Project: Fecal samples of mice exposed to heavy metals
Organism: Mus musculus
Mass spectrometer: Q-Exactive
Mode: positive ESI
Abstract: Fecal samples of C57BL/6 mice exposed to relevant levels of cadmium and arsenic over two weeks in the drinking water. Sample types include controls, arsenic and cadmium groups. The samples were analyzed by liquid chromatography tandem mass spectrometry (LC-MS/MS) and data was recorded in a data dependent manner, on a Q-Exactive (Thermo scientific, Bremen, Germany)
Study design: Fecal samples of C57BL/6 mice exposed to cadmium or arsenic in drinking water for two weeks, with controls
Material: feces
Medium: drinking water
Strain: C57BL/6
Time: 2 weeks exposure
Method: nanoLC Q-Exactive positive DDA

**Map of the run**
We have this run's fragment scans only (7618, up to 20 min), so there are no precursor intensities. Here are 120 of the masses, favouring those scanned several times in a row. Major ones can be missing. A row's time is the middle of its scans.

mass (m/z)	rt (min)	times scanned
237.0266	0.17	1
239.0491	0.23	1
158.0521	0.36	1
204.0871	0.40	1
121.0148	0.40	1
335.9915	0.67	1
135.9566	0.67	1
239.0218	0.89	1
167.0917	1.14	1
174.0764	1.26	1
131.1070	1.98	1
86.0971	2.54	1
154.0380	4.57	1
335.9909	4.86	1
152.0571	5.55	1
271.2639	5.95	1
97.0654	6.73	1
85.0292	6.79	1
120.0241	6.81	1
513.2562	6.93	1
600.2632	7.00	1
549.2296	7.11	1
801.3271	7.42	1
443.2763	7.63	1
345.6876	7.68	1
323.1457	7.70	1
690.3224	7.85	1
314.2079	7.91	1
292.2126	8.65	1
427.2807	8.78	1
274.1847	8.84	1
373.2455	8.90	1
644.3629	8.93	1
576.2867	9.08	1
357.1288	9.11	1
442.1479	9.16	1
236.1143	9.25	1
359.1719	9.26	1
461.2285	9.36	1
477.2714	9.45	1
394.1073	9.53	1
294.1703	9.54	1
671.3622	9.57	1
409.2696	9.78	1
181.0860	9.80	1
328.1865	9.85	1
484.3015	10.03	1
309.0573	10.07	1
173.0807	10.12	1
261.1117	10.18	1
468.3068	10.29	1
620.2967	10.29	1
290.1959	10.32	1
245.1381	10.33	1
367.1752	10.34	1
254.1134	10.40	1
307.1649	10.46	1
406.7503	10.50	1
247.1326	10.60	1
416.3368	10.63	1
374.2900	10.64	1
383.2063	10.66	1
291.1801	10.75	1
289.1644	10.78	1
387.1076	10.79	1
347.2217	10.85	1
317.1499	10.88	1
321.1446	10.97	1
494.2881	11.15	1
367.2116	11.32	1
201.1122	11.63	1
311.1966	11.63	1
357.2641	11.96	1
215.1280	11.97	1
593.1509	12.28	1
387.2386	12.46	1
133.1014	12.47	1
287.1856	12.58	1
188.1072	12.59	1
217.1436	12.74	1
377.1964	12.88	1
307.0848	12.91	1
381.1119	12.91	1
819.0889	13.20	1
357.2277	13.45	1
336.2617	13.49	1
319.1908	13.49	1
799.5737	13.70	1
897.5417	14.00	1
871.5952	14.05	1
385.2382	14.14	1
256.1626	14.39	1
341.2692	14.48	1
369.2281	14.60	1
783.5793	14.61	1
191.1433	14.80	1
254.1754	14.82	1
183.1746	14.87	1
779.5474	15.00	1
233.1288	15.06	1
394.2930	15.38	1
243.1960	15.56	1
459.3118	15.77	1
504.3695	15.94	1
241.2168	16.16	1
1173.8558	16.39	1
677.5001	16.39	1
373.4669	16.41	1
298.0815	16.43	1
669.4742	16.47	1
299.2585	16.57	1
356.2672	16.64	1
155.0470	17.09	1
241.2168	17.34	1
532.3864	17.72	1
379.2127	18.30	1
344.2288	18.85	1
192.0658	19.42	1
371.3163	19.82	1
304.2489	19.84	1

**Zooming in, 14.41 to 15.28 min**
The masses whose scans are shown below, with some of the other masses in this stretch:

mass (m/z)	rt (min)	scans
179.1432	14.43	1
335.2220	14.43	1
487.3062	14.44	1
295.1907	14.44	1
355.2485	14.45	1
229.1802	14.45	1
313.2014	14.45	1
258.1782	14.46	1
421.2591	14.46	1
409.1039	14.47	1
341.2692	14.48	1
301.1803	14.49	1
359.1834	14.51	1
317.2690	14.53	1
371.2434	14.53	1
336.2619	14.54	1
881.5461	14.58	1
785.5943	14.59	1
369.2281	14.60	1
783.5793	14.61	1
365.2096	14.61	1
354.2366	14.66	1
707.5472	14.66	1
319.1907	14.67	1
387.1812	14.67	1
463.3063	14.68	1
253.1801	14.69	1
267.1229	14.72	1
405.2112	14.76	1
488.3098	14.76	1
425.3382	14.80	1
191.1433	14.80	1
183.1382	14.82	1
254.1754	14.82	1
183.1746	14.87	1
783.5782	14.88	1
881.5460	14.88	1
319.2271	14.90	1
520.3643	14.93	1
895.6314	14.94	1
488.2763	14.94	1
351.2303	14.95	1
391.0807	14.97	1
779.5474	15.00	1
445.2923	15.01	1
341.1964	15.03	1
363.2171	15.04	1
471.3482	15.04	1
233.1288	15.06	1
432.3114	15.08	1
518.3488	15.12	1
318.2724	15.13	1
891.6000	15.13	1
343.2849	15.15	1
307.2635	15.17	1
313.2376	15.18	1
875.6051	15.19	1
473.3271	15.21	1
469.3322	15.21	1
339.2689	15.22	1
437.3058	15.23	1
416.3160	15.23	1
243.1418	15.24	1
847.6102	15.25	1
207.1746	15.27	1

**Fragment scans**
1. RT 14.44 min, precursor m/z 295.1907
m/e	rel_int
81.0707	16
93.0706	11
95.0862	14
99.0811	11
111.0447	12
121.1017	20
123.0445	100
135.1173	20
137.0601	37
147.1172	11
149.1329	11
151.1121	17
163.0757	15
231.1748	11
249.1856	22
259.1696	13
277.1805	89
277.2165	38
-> Assigned ions: 277.1805 C17H25O3+, 137.0601 C8H9O2+, 123.0445 C7H7O2+. Likely formula C17H26O4 ([M+H]+, ion C17H27O4+). Confidence 0.89.
Structure candidates for C17H26O4 [M+H]+, most likely first:
  O=C(O)CCCCCCCCCCc1cc(O)cc(O)c1 (in silico): 0.17
  11-(3,4-dihydroxyphenyl)undecanoic acid, O=C(O)CCCCCCCCCCc1ccc(O)c(O)c1: 0.08
  none of these: 0.75

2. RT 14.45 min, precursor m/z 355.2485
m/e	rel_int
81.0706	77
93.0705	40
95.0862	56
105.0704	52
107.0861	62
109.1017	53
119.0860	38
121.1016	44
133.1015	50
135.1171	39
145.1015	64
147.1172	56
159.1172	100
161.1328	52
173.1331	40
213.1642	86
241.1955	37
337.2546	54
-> Likely formula C20H34O5 ([M+H]+, ion C20H35O5+). This scan alone may not settle the call. Confidence 0.70.

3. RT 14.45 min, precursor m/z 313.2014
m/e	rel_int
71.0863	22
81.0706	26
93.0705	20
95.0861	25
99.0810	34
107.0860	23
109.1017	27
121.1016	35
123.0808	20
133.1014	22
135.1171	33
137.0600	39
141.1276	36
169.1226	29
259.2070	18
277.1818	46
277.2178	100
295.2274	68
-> Assigned product ions: 277.1818 C17H25O3+, 137.0600 C8H9O2+. Likely formula C17H28O5 ([M+H]+, ion C17H29O5+). Confidence 0.78.

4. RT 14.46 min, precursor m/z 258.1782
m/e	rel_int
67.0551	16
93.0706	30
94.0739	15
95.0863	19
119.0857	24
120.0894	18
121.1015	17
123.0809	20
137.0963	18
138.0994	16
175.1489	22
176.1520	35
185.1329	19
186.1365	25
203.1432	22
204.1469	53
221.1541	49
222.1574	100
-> Likely formula C14H24O4 ([M+H]+, ion C14H25O4+). What was isolated is the M+1 isotope of that ion. Confidence 0.76.

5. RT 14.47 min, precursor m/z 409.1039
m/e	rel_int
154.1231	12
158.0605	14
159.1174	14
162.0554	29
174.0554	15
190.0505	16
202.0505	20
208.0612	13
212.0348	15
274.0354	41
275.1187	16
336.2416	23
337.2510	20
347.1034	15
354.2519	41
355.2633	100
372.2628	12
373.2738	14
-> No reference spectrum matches. No formula scored well. Small ions: 159.1174 C12H15+.

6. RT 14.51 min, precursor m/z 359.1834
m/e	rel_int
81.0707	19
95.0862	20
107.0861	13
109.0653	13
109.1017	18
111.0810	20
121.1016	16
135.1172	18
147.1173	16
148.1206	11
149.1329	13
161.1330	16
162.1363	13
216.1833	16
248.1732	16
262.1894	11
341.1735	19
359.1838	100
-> Peaks explained: 341.1735 C19H26NaO4+, 135.1172 C10H15+, 111.0810 C7H11O+, 109.1017 C8H13+, 95.0862 C7H11+, 81.0707 C6H9+. Likely formula C19H28O5 ([M+Na]+, ion C19H28NaO5+). Confidence 0.85.

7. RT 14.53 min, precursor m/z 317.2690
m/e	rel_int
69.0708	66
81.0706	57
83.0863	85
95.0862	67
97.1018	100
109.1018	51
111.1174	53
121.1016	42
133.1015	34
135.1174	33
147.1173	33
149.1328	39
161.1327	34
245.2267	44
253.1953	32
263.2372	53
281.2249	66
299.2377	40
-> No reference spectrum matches. No formula scored well. Precursor loses 3 H2O to 263.2372. Small ions: 97.1018 C7H13+, 95.0862 C7H11+, 83.0863 C6H11+, 81.0706 C6H9+, 69.0708 C5H9+.

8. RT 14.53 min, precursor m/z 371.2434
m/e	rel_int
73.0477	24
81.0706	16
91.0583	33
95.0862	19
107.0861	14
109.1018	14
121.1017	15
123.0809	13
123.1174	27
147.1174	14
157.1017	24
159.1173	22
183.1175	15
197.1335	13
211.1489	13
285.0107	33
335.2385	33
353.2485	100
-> Composition C20H35O6+; not identified further. Another ion of the same compound would help confirm this. Confidence 0.95.

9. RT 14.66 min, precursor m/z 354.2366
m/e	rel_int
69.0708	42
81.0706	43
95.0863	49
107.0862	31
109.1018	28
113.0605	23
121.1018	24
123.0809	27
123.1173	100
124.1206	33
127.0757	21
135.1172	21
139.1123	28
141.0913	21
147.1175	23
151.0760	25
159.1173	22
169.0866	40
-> Ion formula probably C20H33O5+. What was isolated is the M+1 isotope of that ion. Confidence 0.87.

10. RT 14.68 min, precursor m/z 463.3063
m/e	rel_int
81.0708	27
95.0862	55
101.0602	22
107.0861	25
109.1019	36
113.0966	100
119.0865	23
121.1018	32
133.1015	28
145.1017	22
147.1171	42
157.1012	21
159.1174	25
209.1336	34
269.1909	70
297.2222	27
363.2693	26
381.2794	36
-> Fragment formulas: 381.2794 C26H37O2+, 269.1909 C19H25O+, 147.1171 C11H15+, 113.0966 C7H13O+, 109.1019 C8H13+, 95.0862 C7H11+. Ion formula probably C27H43O6+. Confidence 0.83.

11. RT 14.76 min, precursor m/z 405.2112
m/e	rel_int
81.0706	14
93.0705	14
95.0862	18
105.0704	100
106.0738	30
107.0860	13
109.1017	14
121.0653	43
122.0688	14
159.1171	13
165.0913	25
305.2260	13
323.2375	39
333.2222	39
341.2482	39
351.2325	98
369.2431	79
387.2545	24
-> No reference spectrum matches. No formula scored well. Small ions: 109.1017 C8H13+, 105.0704 C8H9+, 95.0862 C7H11+, 93.0705 C7H9+, 81.0706 C6H9+.

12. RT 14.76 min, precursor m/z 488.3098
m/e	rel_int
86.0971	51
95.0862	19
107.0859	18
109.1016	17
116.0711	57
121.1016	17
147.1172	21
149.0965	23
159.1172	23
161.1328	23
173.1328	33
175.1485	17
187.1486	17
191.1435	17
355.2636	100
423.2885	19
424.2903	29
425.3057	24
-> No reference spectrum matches. No formula scored well. Small ions: 173.1328 C13H17+, 161.1328 C12H17+, 159.1172 C12H15+, 116.0711 C5H10NO2+, 86.0971 C5H12N+.

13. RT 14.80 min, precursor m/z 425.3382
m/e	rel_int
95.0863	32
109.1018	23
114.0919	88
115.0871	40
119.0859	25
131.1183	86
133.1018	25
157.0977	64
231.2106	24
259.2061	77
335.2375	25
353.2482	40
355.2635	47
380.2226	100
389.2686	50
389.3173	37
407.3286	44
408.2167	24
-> Fragments: 407.3286 C24H43N2O3+, 157.0977 C7H13N2O2+, 131.1183 C6H15N2O+, 114.0919 C6H12NO+. Ion formula probably C24H45N2O4+. Confidence 0.77.

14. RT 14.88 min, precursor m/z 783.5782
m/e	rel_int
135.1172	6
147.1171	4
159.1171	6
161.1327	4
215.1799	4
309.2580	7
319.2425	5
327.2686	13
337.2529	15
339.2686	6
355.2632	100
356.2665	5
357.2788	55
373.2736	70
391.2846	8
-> Fragment formulas: 357.2788 C24H37O2+, 355.2632 C24H35O2+. Ion formula probably C48H79O8+. Confidence 0.70.
Structure candidates for C48H78O8 [M+H]+, most likely first:
  CC(CCC(=O)O)C1CCC2C3C(O)CC4CC(OC(=O)CCC(C)C5CCC6C7C(O)CC8CC(O)CCC8(C)C7CC(O)C56C)CCC4(C)C3CCC12C: 0.40
  CC(CCC(=O)OC1CCC2(C)C(C1)CC(O)C1C2CC(O)C2(C)C(C(C)CCC(=O)O)CCC12)C1CCC2C3CCC4CC(O)CCC4(C)C3CC(O)C12C: 0.06
  CC(CCC(=O)OC1CCC2(C)C(C1)CC(O)C1C2CC(O)C2(C)C(C(C)CCC(=O)O)CCC12)C1CCC2C3C(O)CC4CC(O)CCC4(C)C3CCC12C: 0.05
  none of these: 0.49

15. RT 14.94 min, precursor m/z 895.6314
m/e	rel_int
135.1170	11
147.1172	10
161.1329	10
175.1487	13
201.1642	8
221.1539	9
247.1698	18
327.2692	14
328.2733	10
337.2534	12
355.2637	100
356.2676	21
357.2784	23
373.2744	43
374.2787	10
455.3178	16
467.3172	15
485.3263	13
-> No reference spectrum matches. No formula scored well. Small ions: 161.1329 C12H17+, 147.1172 C11H15+, 135.1170 C10H15+.

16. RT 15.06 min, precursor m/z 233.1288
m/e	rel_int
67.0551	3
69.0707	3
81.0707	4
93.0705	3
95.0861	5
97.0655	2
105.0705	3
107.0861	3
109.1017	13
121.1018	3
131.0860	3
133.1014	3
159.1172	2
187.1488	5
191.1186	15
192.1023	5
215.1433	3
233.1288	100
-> Assigned product ions: 192.1023 C11H14NO2+, 191.1186 C11H15N2O+, 109.1017 C8H13+, 95.0861 C7H11+. Ion formula probably C13H17N2O2+. Confidence 0.78.

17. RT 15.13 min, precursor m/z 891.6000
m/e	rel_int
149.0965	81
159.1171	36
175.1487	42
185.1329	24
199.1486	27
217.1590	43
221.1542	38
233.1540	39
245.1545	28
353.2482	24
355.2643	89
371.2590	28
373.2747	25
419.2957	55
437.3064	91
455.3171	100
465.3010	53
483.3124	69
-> Assigned product ions: 483.3124 C30H43O5+, 455.3171 C29H43O4+, 437.3064 C29H41O3+, 419.2957 C29H39O2+, 355.2643 C24H35O2+, 149.0965 C10H13O+. Ion formula probably C54H83O10+. Confidence 0.73.

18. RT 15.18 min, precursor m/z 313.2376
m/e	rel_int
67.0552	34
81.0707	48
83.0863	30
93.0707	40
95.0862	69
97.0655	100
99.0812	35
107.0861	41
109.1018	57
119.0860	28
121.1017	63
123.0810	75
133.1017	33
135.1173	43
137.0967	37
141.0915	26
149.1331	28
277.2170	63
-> Fragments: 123.0810 C8H11O+, 97.0655 C6H9O+, 95.0862 C7H11+. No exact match. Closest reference: FA 18:3;O ([M+H]+ 295.2268), shifted by +18.0106 (+H2O). That gives C18H33O4+. The link is tentative.

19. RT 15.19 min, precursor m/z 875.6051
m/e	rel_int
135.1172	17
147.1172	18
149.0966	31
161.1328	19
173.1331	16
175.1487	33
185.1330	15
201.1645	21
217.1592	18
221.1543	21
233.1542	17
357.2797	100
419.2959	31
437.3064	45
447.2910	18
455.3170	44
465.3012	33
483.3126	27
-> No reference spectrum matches. No formula scored well. Small ions: 173.1331 C13H17+, 161.1328 C12H17+, 147.1172 C11H15+, 135.1172 C10H15+.

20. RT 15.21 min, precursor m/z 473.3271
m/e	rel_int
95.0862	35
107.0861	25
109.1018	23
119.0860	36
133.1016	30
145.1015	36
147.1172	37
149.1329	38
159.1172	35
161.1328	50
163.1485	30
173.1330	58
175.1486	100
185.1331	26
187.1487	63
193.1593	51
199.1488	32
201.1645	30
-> Assigned ions: 193.1593 C13H21O+, 187.1487 C14H19+, 175.1486 C13H19+, 173.1330 C13H17+, 161.1328 C12H17+, 149.1329 C11H17+. Likely formula C29H44O5 ([M+H]+, ion C29H45O5+). Confidence 0.91.

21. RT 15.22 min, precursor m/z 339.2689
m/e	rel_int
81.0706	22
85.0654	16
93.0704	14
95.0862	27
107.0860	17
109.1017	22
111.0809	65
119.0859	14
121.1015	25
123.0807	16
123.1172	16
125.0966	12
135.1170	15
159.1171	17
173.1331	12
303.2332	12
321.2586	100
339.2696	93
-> Fragments: 321.2586 C24H33+, 121.1015 C9H13+, 111.0809 C7H11O+, 95.0862 C7H11+. Ion formula probably C24H35O+. Confidence 0.80.

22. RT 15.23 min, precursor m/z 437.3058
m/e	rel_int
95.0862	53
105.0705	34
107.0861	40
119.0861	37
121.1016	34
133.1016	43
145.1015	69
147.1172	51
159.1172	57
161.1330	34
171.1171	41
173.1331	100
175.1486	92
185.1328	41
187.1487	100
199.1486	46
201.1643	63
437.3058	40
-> Fragments: 187.1487 C14H19+, 175.1486 C13H19+, 173.1331 C13H17+. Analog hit: enoxolone | CC1(C(=O)O)CCC2(C)CCC3(C)C(=CC(=O)C4C5(C)CCC(O)C(C)(C)C5CCC43C)C2C1 | [M+H-H2O]+ | delta -16.0313 | -CH4. Ion formula C29H41O3+. The formula is firmer than the structure.

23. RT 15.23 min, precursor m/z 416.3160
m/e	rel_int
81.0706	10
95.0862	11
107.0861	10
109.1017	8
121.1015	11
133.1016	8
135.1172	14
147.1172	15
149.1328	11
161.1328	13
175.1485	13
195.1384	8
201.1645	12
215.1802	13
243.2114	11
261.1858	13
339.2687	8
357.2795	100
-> Peaks explained: 357.2795 C24H37O2+, 147.1172 C11H15+, 135.1172 C10H15+. Composition C26H42NO3+; not identified further. Confidence 0.96. Likely class: Steroids and steroid derivatives.

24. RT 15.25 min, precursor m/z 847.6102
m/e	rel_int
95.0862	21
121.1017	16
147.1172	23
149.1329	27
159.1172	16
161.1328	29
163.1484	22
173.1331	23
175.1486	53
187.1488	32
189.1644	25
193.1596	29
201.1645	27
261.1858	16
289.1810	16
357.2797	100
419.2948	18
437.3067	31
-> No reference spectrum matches. No formula scored well. Small ions: 173.1331 C13H17+, 163.1484 C12H19+, 161.1328 C12H17+, 149.1329 C11H17+, 147.1172 C11H15+.

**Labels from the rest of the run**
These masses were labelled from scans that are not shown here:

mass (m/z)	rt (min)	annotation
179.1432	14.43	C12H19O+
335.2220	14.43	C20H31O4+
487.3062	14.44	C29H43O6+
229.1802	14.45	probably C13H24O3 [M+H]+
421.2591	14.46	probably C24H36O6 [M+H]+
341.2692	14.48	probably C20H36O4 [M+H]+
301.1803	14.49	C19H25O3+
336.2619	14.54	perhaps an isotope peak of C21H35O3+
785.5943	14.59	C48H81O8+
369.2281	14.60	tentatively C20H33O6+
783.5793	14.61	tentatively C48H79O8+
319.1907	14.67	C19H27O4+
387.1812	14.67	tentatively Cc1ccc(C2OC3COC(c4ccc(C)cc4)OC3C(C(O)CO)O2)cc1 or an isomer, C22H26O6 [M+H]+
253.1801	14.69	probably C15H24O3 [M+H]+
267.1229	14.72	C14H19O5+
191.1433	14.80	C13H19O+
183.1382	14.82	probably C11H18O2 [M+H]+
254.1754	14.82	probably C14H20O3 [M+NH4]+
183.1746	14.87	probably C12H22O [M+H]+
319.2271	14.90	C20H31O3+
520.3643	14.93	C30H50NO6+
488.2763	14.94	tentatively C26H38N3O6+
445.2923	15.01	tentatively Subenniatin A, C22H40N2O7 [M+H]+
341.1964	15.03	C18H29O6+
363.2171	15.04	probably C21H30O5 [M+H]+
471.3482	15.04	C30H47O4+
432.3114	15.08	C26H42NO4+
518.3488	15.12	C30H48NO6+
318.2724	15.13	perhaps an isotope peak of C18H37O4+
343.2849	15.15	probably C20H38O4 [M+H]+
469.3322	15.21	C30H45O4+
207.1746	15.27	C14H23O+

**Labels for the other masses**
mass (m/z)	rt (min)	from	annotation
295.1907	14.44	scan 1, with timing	probably [M+H-H2O]+ of the molecule that gives 313.2014 (C17H28O5)
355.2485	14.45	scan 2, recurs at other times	probably C20H34O5 [M+H]+ (perhaps background, or a peak's tail)
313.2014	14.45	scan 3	probably C17H28O5 [M+H]+
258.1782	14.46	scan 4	perhaps an isotope peak of C14H25O4+
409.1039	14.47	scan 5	unlabelled
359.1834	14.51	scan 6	probably C19H28O5 [M+Na]+
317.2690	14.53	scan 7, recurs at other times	unlabelled (perhaps background, or a peak's tail)
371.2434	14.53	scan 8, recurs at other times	probably C20H35O6+ (perhaps background, or a peak's tail)
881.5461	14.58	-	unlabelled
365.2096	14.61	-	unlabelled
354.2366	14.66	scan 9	perhaps an isotope peak of C20H33O5+
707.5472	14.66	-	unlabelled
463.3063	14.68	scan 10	tentatively C27H43O6+
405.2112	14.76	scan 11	unlabelled
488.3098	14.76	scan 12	unlabelled
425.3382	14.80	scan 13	tentatively C24H45N2O4+
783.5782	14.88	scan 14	tentatively C48H79O8+
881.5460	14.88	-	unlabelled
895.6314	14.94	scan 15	unlabelled
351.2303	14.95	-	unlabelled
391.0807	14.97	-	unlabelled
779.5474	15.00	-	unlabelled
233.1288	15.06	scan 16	tentatively C13H17N2O2+
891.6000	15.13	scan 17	tentatively C54H83O10+
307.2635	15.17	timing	probably [M+H-2H2O]+ of the molecule that gives 343.2849 (C20H38O4)
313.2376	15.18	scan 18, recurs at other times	C18H33O4+ (perhaps background, or a peak's tail)
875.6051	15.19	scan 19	unlabelled
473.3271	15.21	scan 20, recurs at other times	probably C29H44O5 [M+H]+ (perhaps background, or a peak's tail)
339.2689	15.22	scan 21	tentatively C24H35O+
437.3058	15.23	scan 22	C29H41O3+
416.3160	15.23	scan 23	C26H42NO3+
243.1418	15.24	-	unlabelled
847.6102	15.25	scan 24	unlabelled

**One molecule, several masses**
- At 14.45 min, 2 masses probably come from one molecule, C17H28O5: 313.2014 [M+H]+ and 295.1907 [M+H-H2O]+.
- At 15.15 min, 2 masses probably come from one molecule, C20H38O4: 343.2849 [M+H]+ and 307.2635 [M+H-2H2O]+.